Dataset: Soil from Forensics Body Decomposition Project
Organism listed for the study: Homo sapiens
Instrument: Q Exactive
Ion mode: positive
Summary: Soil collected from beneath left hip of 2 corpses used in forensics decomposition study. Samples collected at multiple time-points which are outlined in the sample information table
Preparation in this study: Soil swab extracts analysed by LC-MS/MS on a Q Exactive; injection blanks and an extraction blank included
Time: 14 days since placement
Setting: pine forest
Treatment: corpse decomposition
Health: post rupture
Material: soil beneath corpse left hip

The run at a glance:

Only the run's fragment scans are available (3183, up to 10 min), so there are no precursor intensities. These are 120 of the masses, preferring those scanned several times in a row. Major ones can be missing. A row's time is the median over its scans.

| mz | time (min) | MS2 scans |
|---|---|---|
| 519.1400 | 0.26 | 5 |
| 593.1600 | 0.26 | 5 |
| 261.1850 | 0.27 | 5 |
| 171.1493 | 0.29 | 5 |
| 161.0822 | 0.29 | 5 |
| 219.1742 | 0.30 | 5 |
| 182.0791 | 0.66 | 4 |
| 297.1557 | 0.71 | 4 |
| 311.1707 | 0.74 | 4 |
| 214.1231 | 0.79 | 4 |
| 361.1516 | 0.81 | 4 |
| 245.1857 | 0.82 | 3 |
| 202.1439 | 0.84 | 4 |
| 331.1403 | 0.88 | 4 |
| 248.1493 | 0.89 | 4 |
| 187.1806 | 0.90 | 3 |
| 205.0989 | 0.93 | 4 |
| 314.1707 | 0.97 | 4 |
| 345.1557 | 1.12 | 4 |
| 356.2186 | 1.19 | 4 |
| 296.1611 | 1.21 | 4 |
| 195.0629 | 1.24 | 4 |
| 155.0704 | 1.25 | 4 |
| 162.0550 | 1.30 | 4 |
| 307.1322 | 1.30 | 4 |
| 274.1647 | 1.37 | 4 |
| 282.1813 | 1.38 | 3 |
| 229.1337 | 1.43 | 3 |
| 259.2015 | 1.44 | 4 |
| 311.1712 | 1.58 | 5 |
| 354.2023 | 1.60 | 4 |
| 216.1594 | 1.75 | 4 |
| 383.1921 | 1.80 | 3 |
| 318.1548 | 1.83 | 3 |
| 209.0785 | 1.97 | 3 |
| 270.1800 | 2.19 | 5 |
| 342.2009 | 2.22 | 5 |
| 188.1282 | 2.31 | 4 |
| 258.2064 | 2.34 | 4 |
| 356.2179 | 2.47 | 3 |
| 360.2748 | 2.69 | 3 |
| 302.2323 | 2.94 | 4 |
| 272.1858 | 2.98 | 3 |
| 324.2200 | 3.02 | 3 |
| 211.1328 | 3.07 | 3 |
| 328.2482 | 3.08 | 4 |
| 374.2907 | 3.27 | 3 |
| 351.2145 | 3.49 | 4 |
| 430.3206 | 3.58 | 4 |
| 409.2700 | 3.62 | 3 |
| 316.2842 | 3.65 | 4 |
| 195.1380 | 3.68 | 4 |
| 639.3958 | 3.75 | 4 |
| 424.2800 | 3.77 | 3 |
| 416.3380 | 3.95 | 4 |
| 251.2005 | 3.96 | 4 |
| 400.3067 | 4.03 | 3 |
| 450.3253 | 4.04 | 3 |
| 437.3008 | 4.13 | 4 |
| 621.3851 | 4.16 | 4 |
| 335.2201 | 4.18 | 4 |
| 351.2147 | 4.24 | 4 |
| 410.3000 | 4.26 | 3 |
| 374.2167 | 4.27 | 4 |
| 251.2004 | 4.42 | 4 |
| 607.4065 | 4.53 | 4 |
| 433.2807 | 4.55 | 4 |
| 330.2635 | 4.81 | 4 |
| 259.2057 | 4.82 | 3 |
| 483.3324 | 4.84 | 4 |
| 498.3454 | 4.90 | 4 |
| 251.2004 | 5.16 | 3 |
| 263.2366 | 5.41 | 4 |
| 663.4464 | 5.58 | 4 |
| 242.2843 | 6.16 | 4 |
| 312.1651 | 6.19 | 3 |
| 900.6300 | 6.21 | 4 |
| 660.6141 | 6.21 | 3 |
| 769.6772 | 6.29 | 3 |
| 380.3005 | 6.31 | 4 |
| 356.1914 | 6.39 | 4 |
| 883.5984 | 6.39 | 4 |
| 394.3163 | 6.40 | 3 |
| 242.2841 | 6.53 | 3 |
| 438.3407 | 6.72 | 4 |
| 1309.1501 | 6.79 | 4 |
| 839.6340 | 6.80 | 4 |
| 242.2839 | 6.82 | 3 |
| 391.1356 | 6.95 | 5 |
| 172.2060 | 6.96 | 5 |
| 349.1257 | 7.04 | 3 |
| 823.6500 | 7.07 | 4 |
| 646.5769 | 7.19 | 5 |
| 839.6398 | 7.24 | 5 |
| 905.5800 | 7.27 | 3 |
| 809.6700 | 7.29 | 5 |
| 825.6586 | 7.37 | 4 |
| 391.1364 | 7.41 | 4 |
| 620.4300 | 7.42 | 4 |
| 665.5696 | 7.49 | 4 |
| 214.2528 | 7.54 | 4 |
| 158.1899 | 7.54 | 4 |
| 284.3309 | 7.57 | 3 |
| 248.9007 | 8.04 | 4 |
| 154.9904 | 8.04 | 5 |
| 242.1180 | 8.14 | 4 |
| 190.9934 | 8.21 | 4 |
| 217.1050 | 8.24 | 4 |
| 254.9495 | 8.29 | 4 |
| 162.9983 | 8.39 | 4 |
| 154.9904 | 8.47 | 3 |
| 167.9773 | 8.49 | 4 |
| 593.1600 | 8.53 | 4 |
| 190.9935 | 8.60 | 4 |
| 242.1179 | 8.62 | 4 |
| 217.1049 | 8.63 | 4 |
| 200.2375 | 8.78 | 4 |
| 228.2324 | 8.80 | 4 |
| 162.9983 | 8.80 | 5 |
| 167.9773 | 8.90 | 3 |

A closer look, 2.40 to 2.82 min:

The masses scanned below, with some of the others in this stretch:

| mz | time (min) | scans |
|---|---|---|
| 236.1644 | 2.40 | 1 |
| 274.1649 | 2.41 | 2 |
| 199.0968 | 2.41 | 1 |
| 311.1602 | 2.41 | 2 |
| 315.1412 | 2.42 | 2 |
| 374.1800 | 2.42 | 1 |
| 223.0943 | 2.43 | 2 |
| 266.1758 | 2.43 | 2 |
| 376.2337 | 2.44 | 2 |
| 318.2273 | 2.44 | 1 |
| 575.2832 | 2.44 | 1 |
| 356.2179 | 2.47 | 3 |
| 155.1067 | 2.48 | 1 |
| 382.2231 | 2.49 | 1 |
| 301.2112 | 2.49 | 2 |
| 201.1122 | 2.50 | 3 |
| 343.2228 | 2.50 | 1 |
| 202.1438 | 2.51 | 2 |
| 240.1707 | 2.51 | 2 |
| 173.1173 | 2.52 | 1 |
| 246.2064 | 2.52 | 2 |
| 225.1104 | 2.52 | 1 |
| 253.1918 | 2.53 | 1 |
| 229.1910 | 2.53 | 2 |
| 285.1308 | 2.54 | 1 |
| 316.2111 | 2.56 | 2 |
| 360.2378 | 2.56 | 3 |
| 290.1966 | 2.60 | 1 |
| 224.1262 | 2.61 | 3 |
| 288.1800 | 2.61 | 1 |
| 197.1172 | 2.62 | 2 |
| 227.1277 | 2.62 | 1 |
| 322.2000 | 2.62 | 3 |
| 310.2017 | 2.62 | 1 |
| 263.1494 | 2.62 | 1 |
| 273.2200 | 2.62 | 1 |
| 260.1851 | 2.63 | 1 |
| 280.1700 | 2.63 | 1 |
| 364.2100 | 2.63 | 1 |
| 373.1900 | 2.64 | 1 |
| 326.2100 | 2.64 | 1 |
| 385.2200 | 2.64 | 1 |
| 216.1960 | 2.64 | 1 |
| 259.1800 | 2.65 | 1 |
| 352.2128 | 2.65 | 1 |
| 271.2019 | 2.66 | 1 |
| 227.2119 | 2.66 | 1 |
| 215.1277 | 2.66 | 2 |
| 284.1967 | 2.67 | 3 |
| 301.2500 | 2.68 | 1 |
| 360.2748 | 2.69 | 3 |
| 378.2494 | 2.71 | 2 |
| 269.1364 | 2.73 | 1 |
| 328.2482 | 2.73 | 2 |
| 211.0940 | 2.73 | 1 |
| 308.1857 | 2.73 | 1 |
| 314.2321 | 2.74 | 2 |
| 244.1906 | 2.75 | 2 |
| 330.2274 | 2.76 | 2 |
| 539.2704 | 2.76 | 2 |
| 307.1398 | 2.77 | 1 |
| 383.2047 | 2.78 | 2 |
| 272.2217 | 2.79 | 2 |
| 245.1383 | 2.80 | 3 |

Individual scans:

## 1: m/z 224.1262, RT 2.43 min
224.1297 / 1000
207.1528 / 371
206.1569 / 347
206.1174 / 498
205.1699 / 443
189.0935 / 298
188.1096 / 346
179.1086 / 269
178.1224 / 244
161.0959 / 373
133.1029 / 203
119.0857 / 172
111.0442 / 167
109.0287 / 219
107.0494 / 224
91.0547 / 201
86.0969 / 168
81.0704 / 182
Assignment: By mass alone: 86.0969 C5H12N+, 81.0704 C6H9+. Often a marker: 86.0969 (leucine or isoleucine immonium); isomers are possible.

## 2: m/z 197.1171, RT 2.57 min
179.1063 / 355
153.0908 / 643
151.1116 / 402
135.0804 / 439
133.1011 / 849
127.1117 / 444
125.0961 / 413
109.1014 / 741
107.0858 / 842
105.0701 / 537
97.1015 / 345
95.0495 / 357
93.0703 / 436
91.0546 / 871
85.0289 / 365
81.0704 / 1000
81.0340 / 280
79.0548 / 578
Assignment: Level 3: related to the [M+H-H2O]+ ion of Brassylic acid, O=C(O)CCCCCCCCCCCC(=O)O, with -C2H6 (-30.0470 Da). Ion formula C11H17O3+. The scaffold is a hypothesis.
Peak assignments: 179.1063 = C11H15O2+ loss of H2O | 151.1116 = C10H15O+ loss of CH2O2 | 109.1014 = C8H13+ loss of C3H4O3 | 107.0858 = C8H11+ loss of C3H6O3 | 105.0701 = C8H9+ loss of C3H8O3 | 97.1015 = C7H13+ | 95.0495 = C6H7O+ | 93.0703 = C7H9+ | 91.0546 = C7H7+ | 85.0289 = C4H5O2+ | 81.0704 = C6H9+ | 81.0340 = C5H5O+ | 79.0548 = C6H7+

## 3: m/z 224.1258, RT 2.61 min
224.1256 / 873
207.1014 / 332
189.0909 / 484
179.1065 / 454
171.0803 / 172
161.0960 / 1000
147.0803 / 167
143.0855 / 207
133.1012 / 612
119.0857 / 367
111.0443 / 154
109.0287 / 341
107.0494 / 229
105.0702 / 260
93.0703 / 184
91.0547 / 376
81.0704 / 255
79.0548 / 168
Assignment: Likely formula C10H19NO3 ([M+Na]+, ion C10H19NNaO3+). Confidence 0.93. Likely class: Carboxylic acids and derivatives. This ion alone may not settle the call.
Peak assignments: 224.1256 = C10H19NNaO3+ (precursor) | 147.0803 = C10H11O+ | 119.0857 = C9H11+ | 111.0443 = C6H7O2+ | 109.0287 = C6H5O2+ | 107.0494 = C7H7O+ | 105.0702 = C8H9+ | 93.0703 = C7H9+ | 91.0547 = C7H7+ | 81.0704 = C6H9+ | 79.0548 = C6H7+

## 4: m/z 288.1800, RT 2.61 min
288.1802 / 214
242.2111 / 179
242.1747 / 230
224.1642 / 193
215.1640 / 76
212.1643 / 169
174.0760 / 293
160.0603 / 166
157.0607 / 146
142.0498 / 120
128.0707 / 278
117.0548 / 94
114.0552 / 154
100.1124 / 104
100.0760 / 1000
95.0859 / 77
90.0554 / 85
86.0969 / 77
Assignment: Likely formula C14H25NO5 ([M+H]+, ion C14H26NO5+). Confidence 0.92.
Peak assignments: 288.1802 = C14H26NO5+ (precursor) | 242.1747 = C13H24NO3+ loss of CH2O2 | 224.1642 = C13H22NO2+ loss of CH2O2 + H2O | 215.1640 = C12H23O3+ loss of C2H3NO2 | 212.1643 = C12H22NO2+ loss of C2H4O3 | 174.0760 = C7H12NO4+ | 160.0603 = C6H10NO4+ | 142.0498 = C6H8NO3+ | 128.0707 = C6H10NO2+ | 117.0548 = C5H9O3+ | 114.0552 = C5H8NO2+ | 100.1124 = C6H14N+ | 100.0760 = C5H10NO+ | 95.0859 = C7H11+ | 90.0554 = C3H8NO2+ | 86.0969 = C5H12N+

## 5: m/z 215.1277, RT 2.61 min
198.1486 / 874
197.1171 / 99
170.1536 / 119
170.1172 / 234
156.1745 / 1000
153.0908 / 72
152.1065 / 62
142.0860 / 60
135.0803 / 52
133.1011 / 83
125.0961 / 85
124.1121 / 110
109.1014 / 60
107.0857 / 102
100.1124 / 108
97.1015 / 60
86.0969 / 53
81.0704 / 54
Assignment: Likely formula C11H18O4 ([M+H]+, ion C11H19O4+). Some main peaks are unassigned, so the spectrum may be mixed.

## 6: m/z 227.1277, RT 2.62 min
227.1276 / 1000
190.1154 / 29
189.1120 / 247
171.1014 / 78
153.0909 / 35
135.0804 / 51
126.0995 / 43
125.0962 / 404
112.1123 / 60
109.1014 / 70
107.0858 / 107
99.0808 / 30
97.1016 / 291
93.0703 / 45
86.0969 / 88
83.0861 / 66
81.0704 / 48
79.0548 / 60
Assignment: The ion is best explained as C12H19O4+.
Peak assignments: 227.1276 = C12H19O4+ (precursor) | 189.1120 = C9H17O4+ loss of C3H2 | 171.1014 = C9H15O3+ loss of C3H4O | 153.0909 = C9H13O2+ loss of C3H6O2 | 135.0804 = C9H11O+ loss of C3H8O3 | 109.1014 = C8H13+ | 107.0858 = C8H11+ | 99.0808 = C6H11O+ | 97.1016 = C7H13+ | 93.0703 = C7H9+ | 83.0861 = C6H11+ | 81.0704 = C6H9+ | 79.0548 = C6H7+

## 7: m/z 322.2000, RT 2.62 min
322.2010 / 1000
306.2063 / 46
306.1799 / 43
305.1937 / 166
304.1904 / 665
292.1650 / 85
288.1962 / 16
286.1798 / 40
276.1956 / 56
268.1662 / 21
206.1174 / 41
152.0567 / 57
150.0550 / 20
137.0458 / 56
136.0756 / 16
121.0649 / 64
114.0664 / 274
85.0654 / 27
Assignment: Best ion formula, uncertain: C18H28NO4+. A better scan would help confirm this. Confidence 0.73.
Peak assignments: 322.2010 = C18H28NO4+ (precursor) | 304.1904 = C18H26NO3+ loss of H2O | 286.1798 = C18H24NO2+ loss of 2 H2O | 276.1956 = C17H26NO2+ loss of CH2O2 | 206.1174 = C12H16NO2+ | 121.0649 = C8H9O+ | 85.0654 = C5H9O+

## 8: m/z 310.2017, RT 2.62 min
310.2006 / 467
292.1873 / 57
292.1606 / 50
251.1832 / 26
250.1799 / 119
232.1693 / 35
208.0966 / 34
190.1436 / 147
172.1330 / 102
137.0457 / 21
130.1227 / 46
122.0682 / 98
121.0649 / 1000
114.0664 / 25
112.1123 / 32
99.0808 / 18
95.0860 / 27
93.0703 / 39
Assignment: Ion formula C17H28NO4+; adduct and structure open. Confidence 1.00.
Peak assignments: 310.2006 = C17H28NO4+ (precursor) | 250.1799 = C15H24NO2+ loss of C2H4O2 | 190.1436 = C9H20NO3+ | 172.1330 = C9H18NO2+ | 130.1227 = C7H16NO+ | 121.0649 = C8H9O+

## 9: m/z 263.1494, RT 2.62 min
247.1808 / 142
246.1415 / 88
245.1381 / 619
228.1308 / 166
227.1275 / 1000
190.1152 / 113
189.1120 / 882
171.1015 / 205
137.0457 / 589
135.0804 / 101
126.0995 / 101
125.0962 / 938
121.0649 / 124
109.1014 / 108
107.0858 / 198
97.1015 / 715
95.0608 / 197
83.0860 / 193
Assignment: Level 3: C12H22O6 | [M+H]+ | MG 9:1;O2 or isomer. The places of the oxygens and of any double bond are not determined. Belongs to monoacylglycerol.
Peak assignments: 245.1381 = C12H21O5+ loss of H2O | 227.1275 = C12H19O4+ loss of 2 H2O | 189.1120 = C9H17O4+ loss of C3H6O2 | 171.1015 = C9H15O3+ loss of C3H8O3 | 135.0804 = C9H11O+ | 109.1014 = C8H13+ | 107.0858 = C8H11+ | 97.1015 = C7H13+ | 83.0860 = C6H11+

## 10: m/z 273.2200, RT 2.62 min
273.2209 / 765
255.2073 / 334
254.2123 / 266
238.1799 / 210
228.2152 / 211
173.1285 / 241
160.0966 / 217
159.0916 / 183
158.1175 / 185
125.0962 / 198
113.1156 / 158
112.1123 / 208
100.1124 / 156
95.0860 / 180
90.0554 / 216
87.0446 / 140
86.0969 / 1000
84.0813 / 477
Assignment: By mass alone: 95.0860 C7H11+.

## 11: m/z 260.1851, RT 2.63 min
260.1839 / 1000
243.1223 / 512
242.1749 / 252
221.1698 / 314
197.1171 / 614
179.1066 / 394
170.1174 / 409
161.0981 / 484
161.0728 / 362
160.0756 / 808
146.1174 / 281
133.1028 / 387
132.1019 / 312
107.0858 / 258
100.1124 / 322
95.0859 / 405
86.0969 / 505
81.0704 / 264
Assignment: Losses from the precursor: H2O to 242.1749. By mass alone: 132.1019 C6H14NO2+, 100.1124 C6H14N+, 95.0859 C7H11+, 86.0969 C5H12N+, 81.0704 C6H9+. Often a marker: 86.0969 (leucine or isoleucine immonium); isomers are possible.

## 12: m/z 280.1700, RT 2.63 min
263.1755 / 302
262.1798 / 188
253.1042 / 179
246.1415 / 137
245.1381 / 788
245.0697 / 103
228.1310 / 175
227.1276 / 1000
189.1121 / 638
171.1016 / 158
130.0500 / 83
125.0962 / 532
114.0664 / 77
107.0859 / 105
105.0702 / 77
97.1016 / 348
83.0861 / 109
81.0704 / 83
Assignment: By mass alone: 107.0859 C8H11+, 105.0702 C8H9+, 97.1016 C7H13+, 83.0861 C6H11+, 81.0704 C6H9+.

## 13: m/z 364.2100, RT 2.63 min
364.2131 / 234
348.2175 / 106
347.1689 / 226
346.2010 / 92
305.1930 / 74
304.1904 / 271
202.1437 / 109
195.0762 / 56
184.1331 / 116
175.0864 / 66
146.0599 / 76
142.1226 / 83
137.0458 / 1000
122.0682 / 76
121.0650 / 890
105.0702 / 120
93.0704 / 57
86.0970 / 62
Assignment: Losses from the precursor: C2H4O2 to 304.1904. By mass alone: 142.1226 C8H16NO+, 137.0458 C5H5N4O+, 121.0650 C8H9O+, 105.0702 C8H9+, 93.0704 C7H9+, 86.0970 C5H12N+.

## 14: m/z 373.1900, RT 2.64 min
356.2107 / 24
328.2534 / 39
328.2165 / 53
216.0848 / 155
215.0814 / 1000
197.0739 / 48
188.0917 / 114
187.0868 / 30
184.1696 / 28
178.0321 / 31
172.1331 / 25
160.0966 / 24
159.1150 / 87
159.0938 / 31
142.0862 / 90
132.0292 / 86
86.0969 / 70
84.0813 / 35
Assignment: Tentative formulas, best first: C16H29N4O4S+ 0.17. By mass alone: 142.0862 C7H12NO2+, 86.0969 C5H12N+.

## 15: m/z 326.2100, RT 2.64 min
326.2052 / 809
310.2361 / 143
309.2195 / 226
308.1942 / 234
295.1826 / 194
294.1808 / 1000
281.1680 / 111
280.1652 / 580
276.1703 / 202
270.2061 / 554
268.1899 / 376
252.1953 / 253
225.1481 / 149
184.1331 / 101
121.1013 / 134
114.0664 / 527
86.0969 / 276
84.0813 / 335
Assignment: By mass alone: 114.0664 C4H8N3O+, 86.0969 C5H12N+, 84.0813 C5H10N+. Often a marker: 86.0969 (leucine or isoleucine immonium), 84.0813 (lysine or pipecolate immonium); isomers are possible.

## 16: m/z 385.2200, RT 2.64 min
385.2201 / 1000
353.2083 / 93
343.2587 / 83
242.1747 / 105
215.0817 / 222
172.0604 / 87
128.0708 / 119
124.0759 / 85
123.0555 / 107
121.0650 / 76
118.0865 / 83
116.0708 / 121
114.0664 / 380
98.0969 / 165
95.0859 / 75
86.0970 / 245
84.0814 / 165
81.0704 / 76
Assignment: By mass alone: 128.0708 C6H10NO2+, 124.0759 C7H10NO+, 123.0555 C6H7N2O+, 121.0650 C8H9O+, 118.0865 C5H12NO2+, 116.0708 C5H10NO2+, 114.0664 C4H8N3O+, 98.0969 C6H12N+, 95.0859 C7H11+, 86.0970 C5H12N+, 84.0814 C5H10N+, 81.0704 C6H9+. Often a marker: 86.0970 (leucine or isoleucine immonium), 84.0814 (lysine or pipecolate immonium); isomers are possible.

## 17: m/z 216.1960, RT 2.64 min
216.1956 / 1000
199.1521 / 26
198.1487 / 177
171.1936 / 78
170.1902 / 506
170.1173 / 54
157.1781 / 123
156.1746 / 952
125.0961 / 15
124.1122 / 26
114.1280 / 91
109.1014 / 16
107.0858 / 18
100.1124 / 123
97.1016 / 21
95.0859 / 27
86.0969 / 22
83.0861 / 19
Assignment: Likely formula C12H25NO2 ([M+H]+, ion C12H26NO2+). Confidence 0.97.
Peak assignments: 216.1956 = C12H26NO2+ (precursor) | 170.1902 = C11H24N+ loss of CH2O2 | 156.1746 = C10H22N+ loss of C2H4O2 | 114.1280 = C7H16N+ | 100.1124 = C6H14N+

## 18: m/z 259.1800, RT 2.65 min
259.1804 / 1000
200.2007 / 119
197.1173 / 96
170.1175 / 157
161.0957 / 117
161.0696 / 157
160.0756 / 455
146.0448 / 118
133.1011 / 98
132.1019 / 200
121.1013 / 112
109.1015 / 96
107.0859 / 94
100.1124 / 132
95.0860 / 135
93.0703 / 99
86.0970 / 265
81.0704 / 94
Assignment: By mass alone: 109.1015 C8H13+, 107.0859 C8H11+, 100.1124 C6H14N+, 95.0860 C7H11+, 93.0703 C7H9+, 86.0970 C5H12N+, 81.0704 C6H9+. Often a marker: 86.0970 (leucine or isoleucine immonium); isomers are possible.

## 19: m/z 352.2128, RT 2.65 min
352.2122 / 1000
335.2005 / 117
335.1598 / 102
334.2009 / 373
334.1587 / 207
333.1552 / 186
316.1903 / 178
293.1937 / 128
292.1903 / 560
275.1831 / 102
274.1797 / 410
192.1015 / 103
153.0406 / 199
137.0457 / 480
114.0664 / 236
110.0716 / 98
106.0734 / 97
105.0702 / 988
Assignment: Best ion formula, uncertain: C19H30NO5+. Confidence 0.57.
Peak assignments: 352.2122 = C19H30NO5+ (precursor) | 334.2009 = C19H28NO4+ loss of H2O | 316.1903 = C19H26NO3+ loss of 2 H2O | 292.1903 = C17H26NO3+ loss of C2H4O2 | 274.1797 = C17H24NO2+ loss of C2H6O3 | 192.1015 = C11H14NO2+ | 105.0702 = C8H9+

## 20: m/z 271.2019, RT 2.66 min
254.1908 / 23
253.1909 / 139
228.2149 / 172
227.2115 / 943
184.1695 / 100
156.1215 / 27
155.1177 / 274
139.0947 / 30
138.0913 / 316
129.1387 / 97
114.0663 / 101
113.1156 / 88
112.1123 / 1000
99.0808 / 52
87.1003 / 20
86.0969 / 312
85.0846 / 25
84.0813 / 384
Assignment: Likely formula C14H26N2O3 ([M+H]+, ion C14H27N2O3+). Confidence 0.91.
Peak assignments: 253.1909 = C14H25N2O2+ loss of H2O | 227.2115 = C13H27N2O+ loss of CO2 | 184.1695 = C11H22NO+ loss of C3H5NO2 | 155.1177 = C8H15N2O+ | 138.0913 = C8H12NO+ | 129.1387 = C7H17N2+ | 112.1123 = C7H14N+ | 99.0808 = C6H11O+ | 86.0969 = C5H12N+ | 84.0813 = C5H10N+

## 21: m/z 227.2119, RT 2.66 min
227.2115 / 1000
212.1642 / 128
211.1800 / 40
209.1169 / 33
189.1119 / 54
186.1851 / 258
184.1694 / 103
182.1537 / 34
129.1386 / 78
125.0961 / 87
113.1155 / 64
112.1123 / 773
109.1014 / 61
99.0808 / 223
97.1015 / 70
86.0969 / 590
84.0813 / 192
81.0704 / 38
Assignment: Best ion formula, uncertain: C13H27N2O+. Confidence 0.66.
Peak assignments: 227.2115 = C13H27N2O+ (precursor) | 211.1800 = C12H23N2O+ loss of CH4 | 186.1851 = C11H24NO+ loss of C2H3N | 184.1694 = C11H22NO+ loss of C2H5N | 182.1537 = C11H20NO+ loss of C2H7N | 129.1386 = C7H17N2+ loss of C6H10O | 112.1123 = C7H14N+ | 109.1014 = C8H13+ | 99.0808 = C6H11O+ | 97.1015 = C7H13+ | 86.0969 = C5H12N+ | 84.0813 = C5H10N+ | 81.0704 = C6H9+

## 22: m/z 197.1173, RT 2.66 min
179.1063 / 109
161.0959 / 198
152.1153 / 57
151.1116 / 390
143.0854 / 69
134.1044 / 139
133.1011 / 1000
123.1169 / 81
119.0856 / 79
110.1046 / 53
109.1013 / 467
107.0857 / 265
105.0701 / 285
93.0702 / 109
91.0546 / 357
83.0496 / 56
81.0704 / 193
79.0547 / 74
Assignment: Elutes with scan 5, and together they fit one molecule, C11H18O4, as [M+H]+ there and [M+H-H2O]+ here. That would make the ion C11H17O3+.
Peak assignments: 179.1063 = C11H15O2+ loss of H2O | 161.0959 = C11H13O+ loss of 2 H2O | 151.1116 = C10H15O+ loss of CH2O2 | 143.0854 = C11H11+ loss of 3 H2O | 123.1169 = C9H15+ loss of C2H2O3 | 119.0856 = C9H11+ loss of C2H6O3 | 109.1013 = C8H13+ loss of C3H4O3 | 107.0857 = C8H11+ loss of C3H6O3 | 105.0701 = C8H9+ loss of C3H8O3 | 93.0702 = C7H9+ | 91.0546 = C7H7+ | 83.0496 = C5H7O+ | 81.0704 = C6H9+ | 79.0547 = C6H7+

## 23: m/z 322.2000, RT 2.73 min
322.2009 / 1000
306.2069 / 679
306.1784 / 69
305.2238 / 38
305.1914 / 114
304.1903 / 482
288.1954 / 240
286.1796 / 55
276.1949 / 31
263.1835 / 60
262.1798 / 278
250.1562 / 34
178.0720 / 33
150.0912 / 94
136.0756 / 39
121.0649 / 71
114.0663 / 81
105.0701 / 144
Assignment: Best ion formula, uncertain: C18H28NO4+.

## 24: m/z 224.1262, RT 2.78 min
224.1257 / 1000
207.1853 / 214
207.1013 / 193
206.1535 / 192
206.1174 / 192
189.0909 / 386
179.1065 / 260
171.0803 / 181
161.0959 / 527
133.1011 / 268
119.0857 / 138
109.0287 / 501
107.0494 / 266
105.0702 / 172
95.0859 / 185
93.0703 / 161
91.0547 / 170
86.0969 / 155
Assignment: By mass alone: 95.0859 C7H11+, 86.0969 C5H12N+. Often a marker: 86.0969 (leucine or isoleucine immonium); isomers are possible.

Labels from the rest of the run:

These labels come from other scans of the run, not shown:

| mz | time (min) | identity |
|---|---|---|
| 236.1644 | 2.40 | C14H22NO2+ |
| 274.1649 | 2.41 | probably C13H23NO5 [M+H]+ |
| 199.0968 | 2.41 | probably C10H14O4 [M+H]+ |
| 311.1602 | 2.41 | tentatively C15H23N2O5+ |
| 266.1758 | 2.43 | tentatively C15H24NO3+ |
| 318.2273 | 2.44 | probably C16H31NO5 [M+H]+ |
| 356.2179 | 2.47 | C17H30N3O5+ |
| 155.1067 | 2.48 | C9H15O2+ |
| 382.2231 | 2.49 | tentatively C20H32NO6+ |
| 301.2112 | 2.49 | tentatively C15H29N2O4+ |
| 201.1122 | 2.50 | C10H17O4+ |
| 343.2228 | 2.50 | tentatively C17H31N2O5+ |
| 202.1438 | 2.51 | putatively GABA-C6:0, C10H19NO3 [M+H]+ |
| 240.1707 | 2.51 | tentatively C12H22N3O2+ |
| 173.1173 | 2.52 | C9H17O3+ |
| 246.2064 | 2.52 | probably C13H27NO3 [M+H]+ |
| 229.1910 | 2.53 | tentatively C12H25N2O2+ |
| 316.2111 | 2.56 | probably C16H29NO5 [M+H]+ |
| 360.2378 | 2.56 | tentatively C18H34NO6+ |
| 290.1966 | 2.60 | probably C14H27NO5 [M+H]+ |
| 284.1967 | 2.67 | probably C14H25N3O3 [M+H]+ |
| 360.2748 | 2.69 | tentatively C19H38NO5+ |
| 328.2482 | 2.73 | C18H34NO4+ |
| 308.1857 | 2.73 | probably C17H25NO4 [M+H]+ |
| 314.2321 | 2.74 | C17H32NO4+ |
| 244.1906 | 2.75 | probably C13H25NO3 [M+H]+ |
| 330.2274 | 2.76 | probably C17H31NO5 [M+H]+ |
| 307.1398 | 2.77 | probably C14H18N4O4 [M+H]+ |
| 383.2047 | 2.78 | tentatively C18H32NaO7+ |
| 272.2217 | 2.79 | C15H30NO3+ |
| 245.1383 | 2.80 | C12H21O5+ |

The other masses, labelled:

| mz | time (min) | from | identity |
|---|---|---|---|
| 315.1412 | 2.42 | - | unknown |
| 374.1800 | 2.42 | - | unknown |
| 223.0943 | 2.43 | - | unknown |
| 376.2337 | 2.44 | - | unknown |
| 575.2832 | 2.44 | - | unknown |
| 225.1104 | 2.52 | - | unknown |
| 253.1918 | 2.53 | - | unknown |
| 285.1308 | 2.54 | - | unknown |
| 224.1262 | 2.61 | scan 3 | probably C10H19NO3 [M+Na]+ |
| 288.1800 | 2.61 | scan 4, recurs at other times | probably C14H25NO5 [M+H]+ (perhaps background, or a peak's tail) |
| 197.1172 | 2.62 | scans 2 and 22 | C11H17O3+ |
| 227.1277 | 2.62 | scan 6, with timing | probably [M+H-2H2O]+ of the molecule that gives 263.1494 (tentatively MG 9:1;O2 or an isomer) |
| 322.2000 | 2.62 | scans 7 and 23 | tentatively C18H28NO4+ |
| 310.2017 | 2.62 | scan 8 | C17H28NO4+ |
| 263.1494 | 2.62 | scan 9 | tentatively MG 9:1;O2 or an isomer, C12H22O6 [M+H]+ |
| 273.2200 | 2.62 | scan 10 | unknown |
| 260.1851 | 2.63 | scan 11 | unknown |
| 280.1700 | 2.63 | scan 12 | unknown |
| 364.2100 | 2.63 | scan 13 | unknown |
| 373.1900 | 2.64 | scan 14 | unknown |
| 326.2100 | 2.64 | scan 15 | unknown |
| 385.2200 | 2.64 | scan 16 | unknown |
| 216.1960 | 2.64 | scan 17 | probably C12H25NO2 [M+H]+ |
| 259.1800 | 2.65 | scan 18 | unknown |
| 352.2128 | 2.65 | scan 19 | tentatively C19H30NO5+ |
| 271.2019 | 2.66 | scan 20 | probably C14H26N2O3 [M+H]+ |
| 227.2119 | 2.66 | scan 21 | tentatively C13H27N2O+ |
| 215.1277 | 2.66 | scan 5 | probably C11H18O4 [M+H]+ (the spectrum may be mixed) |
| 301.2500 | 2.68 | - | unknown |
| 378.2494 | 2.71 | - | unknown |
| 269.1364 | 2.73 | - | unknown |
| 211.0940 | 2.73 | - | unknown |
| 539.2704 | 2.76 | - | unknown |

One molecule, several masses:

- At 2.62 min, 2 masses probably come from one molecule, tentatively MG 9:1;O2 or an isomer (C12H22O6): 263.1494 [M+H]+ and 227.1277 [M+H-2H2O]+.